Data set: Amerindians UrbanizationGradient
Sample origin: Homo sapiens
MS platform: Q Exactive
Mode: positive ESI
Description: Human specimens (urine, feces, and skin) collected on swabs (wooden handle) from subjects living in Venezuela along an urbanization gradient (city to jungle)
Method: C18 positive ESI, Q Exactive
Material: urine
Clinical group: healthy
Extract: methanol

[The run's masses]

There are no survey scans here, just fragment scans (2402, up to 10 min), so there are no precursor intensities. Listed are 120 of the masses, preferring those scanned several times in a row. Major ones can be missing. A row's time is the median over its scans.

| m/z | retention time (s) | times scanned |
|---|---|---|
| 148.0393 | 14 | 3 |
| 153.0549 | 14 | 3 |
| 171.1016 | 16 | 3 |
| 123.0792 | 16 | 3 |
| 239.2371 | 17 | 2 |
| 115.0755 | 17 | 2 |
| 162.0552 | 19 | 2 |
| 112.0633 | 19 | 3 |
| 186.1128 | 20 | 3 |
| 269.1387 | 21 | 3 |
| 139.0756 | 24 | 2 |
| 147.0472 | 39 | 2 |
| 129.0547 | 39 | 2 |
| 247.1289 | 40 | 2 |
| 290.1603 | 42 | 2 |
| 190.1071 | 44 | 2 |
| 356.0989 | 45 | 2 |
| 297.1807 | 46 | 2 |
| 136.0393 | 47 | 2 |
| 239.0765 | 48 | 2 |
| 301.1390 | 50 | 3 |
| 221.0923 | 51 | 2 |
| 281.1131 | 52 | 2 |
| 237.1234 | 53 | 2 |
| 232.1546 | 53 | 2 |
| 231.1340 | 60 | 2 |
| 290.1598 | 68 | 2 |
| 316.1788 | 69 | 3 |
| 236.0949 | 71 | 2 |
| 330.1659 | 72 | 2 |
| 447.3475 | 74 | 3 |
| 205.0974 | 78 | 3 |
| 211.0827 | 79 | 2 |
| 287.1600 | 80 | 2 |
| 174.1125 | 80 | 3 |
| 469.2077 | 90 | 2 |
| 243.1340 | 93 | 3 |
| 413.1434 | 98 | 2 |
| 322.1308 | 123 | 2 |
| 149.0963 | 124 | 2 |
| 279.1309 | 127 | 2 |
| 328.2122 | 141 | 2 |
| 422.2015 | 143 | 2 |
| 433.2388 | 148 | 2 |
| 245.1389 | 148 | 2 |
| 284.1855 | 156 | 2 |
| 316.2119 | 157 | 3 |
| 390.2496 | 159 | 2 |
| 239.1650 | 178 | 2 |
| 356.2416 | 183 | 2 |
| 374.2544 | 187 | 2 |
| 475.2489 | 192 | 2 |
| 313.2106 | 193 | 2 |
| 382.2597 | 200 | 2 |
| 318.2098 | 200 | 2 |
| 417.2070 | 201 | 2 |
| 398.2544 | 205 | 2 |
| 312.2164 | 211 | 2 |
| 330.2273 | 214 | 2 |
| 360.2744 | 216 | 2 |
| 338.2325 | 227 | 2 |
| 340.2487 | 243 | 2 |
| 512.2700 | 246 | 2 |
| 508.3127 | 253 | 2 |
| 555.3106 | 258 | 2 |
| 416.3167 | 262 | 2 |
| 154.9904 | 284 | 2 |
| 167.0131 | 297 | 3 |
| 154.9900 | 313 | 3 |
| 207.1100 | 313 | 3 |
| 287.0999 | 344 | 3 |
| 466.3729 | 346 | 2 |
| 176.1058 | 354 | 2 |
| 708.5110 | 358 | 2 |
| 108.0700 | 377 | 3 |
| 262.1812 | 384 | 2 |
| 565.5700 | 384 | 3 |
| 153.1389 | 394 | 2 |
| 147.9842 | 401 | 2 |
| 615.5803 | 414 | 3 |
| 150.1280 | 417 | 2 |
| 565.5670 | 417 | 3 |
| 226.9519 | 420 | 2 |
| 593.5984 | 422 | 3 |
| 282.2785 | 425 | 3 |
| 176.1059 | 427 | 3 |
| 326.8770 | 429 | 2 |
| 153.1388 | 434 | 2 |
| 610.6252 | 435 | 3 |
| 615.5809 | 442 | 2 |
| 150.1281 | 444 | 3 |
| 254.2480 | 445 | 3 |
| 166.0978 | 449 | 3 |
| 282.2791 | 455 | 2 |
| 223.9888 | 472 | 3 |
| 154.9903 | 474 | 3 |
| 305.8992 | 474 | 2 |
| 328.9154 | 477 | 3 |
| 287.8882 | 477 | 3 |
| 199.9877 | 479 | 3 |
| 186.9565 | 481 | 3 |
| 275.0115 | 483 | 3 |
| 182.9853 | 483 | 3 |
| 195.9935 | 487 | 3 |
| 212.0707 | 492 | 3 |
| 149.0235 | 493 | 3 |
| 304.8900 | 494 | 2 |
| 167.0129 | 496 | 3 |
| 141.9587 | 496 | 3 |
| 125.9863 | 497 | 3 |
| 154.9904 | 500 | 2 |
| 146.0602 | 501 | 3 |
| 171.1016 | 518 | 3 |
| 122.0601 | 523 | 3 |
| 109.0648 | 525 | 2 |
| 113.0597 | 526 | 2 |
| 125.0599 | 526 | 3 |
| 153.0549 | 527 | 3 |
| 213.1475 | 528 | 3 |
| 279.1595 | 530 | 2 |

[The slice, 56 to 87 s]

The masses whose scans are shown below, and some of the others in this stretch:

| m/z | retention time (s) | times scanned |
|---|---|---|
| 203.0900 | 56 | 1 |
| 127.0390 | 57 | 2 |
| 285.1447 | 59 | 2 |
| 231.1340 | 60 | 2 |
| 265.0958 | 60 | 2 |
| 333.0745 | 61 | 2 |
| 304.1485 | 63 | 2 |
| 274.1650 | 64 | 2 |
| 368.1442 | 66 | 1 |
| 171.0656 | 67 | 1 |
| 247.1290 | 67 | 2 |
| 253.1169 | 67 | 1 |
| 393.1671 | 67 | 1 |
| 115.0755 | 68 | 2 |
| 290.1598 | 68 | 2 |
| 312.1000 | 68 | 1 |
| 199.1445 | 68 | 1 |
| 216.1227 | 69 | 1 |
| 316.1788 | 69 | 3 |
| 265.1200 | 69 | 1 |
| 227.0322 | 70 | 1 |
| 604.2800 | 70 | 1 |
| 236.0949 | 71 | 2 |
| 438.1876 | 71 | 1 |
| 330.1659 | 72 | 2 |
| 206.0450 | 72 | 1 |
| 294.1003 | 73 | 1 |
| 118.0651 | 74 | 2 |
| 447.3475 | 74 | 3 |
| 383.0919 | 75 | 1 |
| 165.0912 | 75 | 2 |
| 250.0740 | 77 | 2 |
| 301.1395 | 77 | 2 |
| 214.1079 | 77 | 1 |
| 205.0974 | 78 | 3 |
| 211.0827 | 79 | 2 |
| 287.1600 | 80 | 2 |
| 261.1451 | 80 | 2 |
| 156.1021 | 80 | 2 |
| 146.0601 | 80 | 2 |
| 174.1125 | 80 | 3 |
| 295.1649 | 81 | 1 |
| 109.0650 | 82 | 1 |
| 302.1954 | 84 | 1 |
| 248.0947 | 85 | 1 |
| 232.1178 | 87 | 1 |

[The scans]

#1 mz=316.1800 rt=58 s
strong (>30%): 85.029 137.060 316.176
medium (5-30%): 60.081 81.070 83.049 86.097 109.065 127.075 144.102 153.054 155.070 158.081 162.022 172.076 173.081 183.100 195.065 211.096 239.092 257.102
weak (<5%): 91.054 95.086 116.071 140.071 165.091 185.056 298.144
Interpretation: By mass alone: 144.102 C7H14NO2+, 127.075 C7H11O2+, 109.065 C7H9O+, 86.097 C5H12N+, 85.029 C4H5O2+, 83.049 C5H7O+, 81.070 C6H9+, 60.081 C3H10N+.

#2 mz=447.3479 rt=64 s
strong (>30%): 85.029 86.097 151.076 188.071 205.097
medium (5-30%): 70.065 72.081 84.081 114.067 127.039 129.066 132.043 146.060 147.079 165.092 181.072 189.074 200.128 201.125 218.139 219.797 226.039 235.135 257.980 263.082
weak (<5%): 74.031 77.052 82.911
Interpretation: By mass alone: 129.066 C5H9N2O2+, 86.097 C5H12N+, 85.029 C4H5O2+, 84.081 C5H10N+, 72.081 C4H10N+, 70.065 C4H8N+.

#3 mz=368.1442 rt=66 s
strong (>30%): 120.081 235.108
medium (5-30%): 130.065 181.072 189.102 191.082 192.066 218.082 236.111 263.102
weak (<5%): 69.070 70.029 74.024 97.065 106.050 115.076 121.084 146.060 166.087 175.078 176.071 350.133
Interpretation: [M+H]+ of C16H21N3O7; a weak lead is Asp-Phe-Ser, NC(CC(=O)O)C(=O)NC(Cc1ccccc1)C(=O)NC(CO)C(=O)O or something close to it.
Possible structures for C16H21N3O7 [M+H]+ (probability):
  Asp-Phe-Ser, NC(CC(=O)O)C(=O)NC(Cc1ccccc1)C(=O)NC(CO)C(=O)O (0.24)
  NC(CC(=O)NC(Cc1ccccc1)C(=O)NC(CO)C(=O)O)C(=O)O (in silico) (0.05)
  not listed (0.71)
Annotated peaks:
  120.081: C8H10N+
  130.065: C9H8N+
  176.071: C10H10NO2+
  189.102: C11H13N2O+
  191.082: C10H11N2O2+
  192.066: C10H10NO3+
  218.082: C12H12NO3+
  235.108: C12H15N2O3+
  263.102: C13H15N2O4+

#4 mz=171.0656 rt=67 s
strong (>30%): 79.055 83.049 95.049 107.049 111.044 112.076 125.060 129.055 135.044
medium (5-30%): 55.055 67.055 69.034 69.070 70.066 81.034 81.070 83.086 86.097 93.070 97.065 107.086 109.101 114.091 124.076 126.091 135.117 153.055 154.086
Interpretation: Mass differences fit 2 H2O to 135.044, C2H2O to 129.055, CH2O2 to 125.060, CH2O2 + H2O to 107.049. By mass alone: 153.055 C8H9O3+, 125.060 C7H9O2+, 111.044 C6H7O2+, 107.049 C7H7O+, 97.065 C6H9O+, 95.049 C6H7O+, 93.070 C7H9+, 83.086 C6H11+, 83.049 C5H7O+, 81.070 C6H9+, 81.034 C5H5O+, 79.055 C6H7+, 69.070 C5H9+, 69.034 C4H5O+, 67.055 C5H7+, 55.055 C4H7+.

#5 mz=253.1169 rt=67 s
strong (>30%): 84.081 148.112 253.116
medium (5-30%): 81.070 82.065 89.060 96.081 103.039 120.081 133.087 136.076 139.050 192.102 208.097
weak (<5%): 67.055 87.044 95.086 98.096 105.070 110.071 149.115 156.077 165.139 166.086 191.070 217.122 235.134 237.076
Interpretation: [M+H]+ of C12H16N2O4; a weak lead is Ser-phe, NC(CO)C(=O)NC(Cc1ccccc1)C(=O)O or something close to it. A better scan would help confirm this.
Possible structures for C12H16N2O4 [M+H]+ (probability):
  Ser-phe, NC(CO)C(=O)NC(Cc1ccccc1)C(=O)O (0.41)
  not listed (0.59)
Annotated peaks:
  67.055: C5H7+
  81.070: C6H9+
  82.065: C5H8N+
  84.081: C5H10N+
  87.044: C4H7O2+
  89.060: C4H9O2+
  95.086: C7H11+
  96.081: C6H10N+
  103.039: C4H7O3+
  120.081: C8H10N+
  136.076: C8H10NO+
  139.050: C6H7N2O2+
  148.112: C10H14N+
  165.139: C10H17N2+ (loss of C2O4)
  192.102: C11H14NO2+ (loss of CH3NO2)
  208.097: C11H14NO3+ (loss of CH3NO)
  253.116: C12H17N2O4+ precursor

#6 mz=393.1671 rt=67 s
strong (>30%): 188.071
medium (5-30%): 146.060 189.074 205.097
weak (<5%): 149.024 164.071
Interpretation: Not annotated.

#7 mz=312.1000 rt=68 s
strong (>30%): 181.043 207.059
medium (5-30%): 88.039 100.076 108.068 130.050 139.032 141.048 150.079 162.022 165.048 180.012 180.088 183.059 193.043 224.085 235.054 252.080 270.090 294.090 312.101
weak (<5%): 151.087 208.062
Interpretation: Mass differences fit C2H2O to 270.090. By mass alone: 130.050 C5H8NO3+, 88.039 C3H6NO2+. Ranked ion formulas (unconfirmed): C13H18N3O4S+ 0.18.

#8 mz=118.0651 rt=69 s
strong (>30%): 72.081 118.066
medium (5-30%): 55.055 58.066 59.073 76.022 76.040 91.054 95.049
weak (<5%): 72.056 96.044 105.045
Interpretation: Composition C8H8N+; not identified further.

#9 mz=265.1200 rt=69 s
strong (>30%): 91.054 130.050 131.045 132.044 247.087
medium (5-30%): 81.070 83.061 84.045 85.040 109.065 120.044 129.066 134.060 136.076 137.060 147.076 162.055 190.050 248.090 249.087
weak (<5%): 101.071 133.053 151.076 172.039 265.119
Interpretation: Likely formula C13H16N2O4 ([M+H]+, ion C13H17N2O4+).
Possible structures for C13H16N2O4 [M+H]+ (probability):
  Phenylacetylglutamine, NC(=O)CCC(NC(=O)Cc1ccccc1)C(=O)O (0.10)
  not listed (0.90)
Annotated peaks:
  81.070: C6H9+
  83.061: C4H7N2+
  84.045: C4H6NO+
  85.040: C3H5N2O+
  91.054: C7H7+
  109.065: C7H9O+
  120.044: C7H6NO+
  129.066: C5H9N2O2+
  130.050: C5H8NO3+
  131.045: C4H7N2O3+
  132.044: C8H6NO+
  134.060: C8H8NO+
  136.076: C8H10NO+
  137.060: C8H9O2+
  147.076: C5H11N2O3+
  162.055: C9H8NO2+
  172.039: C10H6NO2+
  190.050: C10H8NO3+ (loss of C3H9NO)
  249.087: C12H13N2O4+ (loss of CH4)
  265.119: C13H17N2O4+ precursor

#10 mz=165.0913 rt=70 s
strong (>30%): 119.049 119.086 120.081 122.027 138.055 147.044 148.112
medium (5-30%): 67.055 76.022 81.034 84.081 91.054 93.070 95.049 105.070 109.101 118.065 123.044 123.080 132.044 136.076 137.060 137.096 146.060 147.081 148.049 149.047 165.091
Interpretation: Mass differences fit CO to 137.096, C2H4 to 137.060, CH2O2 to 119.086, C2H6O to 119.049. By mass alone: 137.096 C9H13O+, 120.081 C8H10N+, 119.086 C9H11+, 118.065 C8H8N+, 109.101 C8H13+, 105.070 C8H9+, 95.049 C6H7O+, 93.070 C7H9+, 91.054 C7H7+, 84.081 C5H10N+, 81.034 C5H5O+, 67.055 C5H7+.

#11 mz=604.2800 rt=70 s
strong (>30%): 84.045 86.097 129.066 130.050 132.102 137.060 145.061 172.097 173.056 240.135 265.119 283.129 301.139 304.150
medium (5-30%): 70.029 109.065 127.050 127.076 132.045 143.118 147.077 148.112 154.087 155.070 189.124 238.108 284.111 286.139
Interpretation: By mass alone: 173.056 C6H9N2O4+, 154.087 C8H12NO2+, 148.112 C10H14N+, 147.077 C5H11N2O3+, 145.061 C5H9N2O3+, 132.102 C6H14NO2+, 130.050 C5H8NO3+, 129.066 C5H9N2O2+, 127.076 C7H11O2+, 127.050 C5H7N2O2+, 86.097 C5H12N+, 84.045 C4H6NO+, 70.029 C3H4NO+.

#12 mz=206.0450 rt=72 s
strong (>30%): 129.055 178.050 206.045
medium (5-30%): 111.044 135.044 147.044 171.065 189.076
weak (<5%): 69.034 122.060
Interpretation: Likely formula C10H7NO4 ([M+H]+, ion C10H8NO4+).

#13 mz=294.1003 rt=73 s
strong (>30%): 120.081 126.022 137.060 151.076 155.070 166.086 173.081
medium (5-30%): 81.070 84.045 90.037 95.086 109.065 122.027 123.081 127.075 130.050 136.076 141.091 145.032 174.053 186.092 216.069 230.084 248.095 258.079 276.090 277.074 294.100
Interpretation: Likely formula C11H19NO6S ([M+H]+, ion C11H20NO6S+). Likely class: Carboxylic acids and derivatives.
Annotated peaks:
  81.070: C6H9+
  84.045: C4H6NO+
  90.037: C3H8NS+
  95.086: C7H11+
  109.065: C7H9O+
  120.081: C8H10N+
  122.027: C3H8NO2S+
  123.081: C8H11O+
  126.022: C2H8NO3S+
  127.075: C7H11O2+
  130.050: C5H8NO3+
  136.076: C8H10NO+
  137.060: C8H9O2+
  141.091: C8H13O2+
  145.032: C6H9O2S+
  151.076: C9H11O2+
  155.070: C8H11O3+
  166.086: C9H12NO2+
  173.081: C8H13O4+
  216.069: C9H14NO3S+ (loss of C2H6O3)
  230.084: C10H16NO3S+ (loss of CH2O2 + H2O)
  248.095: C10H18NO4S+ (loss of CH2O2)
  258.079: C11H16NO4S+ (loss of 2 H2O)
  276.090: C11H18NO5S+ (loss of H2O)
  277.074: C11H17O6S+ (loss of NH3)
  294.100: C11H20NO6S+ precursor

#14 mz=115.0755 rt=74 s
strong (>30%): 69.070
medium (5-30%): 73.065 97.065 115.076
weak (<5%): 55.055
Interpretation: Composition C6H11O2+; not identified further.
Annotated peaks:
  69.070: C5H9+ (loss of CH2O2)
  73.065: C4H9O+ (loss of C2H2O)
  97.065: C6H9O+ (loss of H2O)
  115.076: C6H11O2+ precursor

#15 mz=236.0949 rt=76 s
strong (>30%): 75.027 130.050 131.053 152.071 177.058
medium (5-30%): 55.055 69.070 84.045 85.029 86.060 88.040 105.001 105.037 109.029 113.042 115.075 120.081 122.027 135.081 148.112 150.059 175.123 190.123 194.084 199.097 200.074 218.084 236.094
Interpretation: Likely formula C9H17NO4S ([M+H]+, ion C9H18NO4S+).
Possible structures for C9H17NO4S [M+H]+ (probability):
  2-acetamido-3-(4-hydroxybutan-2-ylsulfanyl)propanoic acid, CC(=O)NC(CSC(C)CCO)C(=O)O (0.05)
  N-acetyl-S-(3-hydroxypropyl-1-methyl)-cysteine, CC(=O)NC(CSCCCCO)C(=O)O (0.05)
  not listed (0.90)
Annotated peaks:
  55.055: C4H7+
  69.070: C5H9+
  75.027: C3H7S+
  84.045: C4H6NO+
  85.029: C4H5O2+
  86.060: C4H8NO+
  88.040: C3H6NO2+
  105.001: C3H5O2S+
  105.037: C4H9OS+
  109.029: C6H5O2+
  113.042: C6H9S+
  115.075: C6H11O2+
  120.081: C8H10N+
  122.027: C3H8NO2S+
  130.050: C5H8NO3+
  131.053: C6H11OS+
  135.081: C9H11O+
  150.059: C5H12NO2S+ (loss of C4H6O2)
  152.071: C8H10NO2+
  177.058: C7H13O3S+ (loss of C2H5NO)
  194.084: C7H16NO3S+ (loss of C2H2O)
  200.074: C9H14NO2S+ (loss of 2 H2O)
  218.084: C9H16NO3S+ (loss of H2O)
  236.094: C9H18NO4S+ precursor

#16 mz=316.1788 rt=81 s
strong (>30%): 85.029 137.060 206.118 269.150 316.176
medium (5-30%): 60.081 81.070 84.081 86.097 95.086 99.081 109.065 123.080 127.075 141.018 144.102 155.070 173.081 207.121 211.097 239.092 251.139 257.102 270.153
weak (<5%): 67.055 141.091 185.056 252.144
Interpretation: By mass alone: 109.065 C7H9O+, 99.081 C6H11O+, 95.086 C7H11+, 86.097 C5H12N+, 85.029 C4H5O2+, 84.081 C5H10N+, 81.070 C6H9+, 60.081 C3H10N+.

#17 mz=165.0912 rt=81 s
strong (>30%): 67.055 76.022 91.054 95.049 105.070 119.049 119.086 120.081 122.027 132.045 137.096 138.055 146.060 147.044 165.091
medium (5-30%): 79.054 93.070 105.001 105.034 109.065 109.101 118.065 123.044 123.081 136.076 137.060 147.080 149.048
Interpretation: Mass differences fit CO to 137.096, CH2O2 to 119.086, C2H6O to 119.049, C2H4O2 to 105.070. By mass alone: 136.076 C8H10NO+, 123.081 C8H11O+, 123.044 C7H7O2+, 120.081 C8H10N+, 119.086 C9H11+, 118.065 C8H8N+, 109.101 C8H13+, 109.065 C7H9O+, 105.070 C8H9+, 95.049 C6H7O+, 93.070 C7H9+, 91.054 C7H7+, 79.054 C6H7+, 67.055 C5H7+.

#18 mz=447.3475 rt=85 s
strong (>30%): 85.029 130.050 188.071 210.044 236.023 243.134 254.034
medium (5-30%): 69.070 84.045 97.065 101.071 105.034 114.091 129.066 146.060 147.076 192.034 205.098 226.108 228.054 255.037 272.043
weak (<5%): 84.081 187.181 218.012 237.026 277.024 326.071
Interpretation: By mass alone: 147.076 C5H11N2O3+, 130.050 C5H8NO3+, 129.066 C5H9N2O2+, 101.071 C4H9N2O+, 85.029 C4H5O2+, 84.045 C4H6NO+, 69.070 C5H9+.

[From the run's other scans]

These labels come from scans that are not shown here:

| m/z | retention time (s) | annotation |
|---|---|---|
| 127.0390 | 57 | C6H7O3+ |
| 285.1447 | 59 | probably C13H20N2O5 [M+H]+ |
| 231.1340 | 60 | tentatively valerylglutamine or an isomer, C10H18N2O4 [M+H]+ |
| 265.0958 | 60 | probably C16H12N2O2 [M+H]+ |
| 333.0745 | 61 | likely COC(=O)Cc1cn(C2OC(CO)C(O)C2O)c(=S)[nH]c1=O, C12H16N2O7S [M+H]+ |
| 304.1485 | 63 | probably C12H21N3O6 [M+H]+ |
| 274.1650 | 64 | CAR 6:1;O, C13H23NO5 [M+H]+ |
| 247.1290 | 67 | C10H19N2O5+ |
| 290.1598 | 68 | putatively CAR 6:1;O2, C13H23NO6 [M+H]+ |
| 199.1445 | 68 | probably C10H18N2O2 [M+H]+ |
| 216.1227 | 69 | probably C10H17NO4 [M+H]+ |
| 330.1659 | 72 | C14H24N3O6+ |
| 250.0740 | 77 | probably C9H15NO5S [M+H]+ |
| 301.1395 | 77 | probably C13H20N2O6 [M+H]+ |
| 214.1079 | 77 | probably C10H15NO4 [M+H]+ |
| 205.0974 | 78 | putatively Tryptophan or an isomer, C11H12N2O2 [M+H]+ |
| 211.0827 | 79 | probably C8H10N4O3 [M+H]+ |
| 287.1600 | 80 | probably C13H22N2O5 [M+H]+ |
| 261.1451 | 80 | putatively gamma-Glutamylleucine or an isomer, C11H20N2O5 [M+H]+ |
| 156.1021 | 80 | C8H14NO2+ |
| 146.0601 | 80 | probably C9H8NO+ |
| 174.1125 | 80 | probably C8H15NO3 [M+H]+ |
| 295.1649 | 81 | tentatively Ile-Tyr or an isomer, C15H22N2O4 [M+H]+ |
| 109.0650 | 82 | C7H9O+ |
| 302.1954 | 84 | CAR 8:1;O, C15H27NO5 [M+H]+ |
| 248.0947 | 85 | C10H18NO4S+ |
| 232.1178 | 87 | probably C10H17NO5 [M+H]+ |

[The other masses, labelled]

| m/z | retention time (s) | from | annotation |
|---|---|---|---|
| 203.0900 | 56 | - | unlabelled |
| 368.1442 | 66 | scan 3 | tentatively Asp-Phe-Ser or an isomer, C16H21N3O7 [M+H]+ |
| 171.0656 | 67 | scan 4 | unlabelled |
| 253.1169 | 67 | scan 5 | tentatively Ser-phe or an isomer, C12H16N2O4 [M+H]+ |
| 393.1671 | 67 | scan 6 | unlabelled |
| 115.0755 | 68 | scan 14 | C6H11O2+ |
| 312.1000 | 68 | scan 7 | unlabelled |
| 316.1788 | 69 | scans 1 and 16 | unlabelled |
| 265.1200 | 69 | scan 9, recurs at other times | probably C13H16N2O4 [M+H]+ (perhaps background, or a peak's tail) |
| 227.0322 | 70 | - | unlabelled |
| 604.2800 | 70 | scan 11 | unlabelled |
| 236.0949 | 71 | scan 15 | probably C9H17NO4S [M+H]+ |
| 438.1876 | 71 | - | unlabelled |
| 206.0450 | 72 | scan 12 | probably C10H7NO4 [M+H]+ |
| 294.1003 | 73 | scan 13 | probably C11H19NO6S [M+H]+ |
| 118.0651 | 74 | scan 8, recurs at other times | probably C8H8N+ (perhaps background, or a peak's tail) |
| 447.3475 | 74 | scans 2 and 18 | unlabelled |
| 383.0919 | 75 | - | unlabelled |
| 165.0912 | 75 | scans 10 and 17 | unlabelled |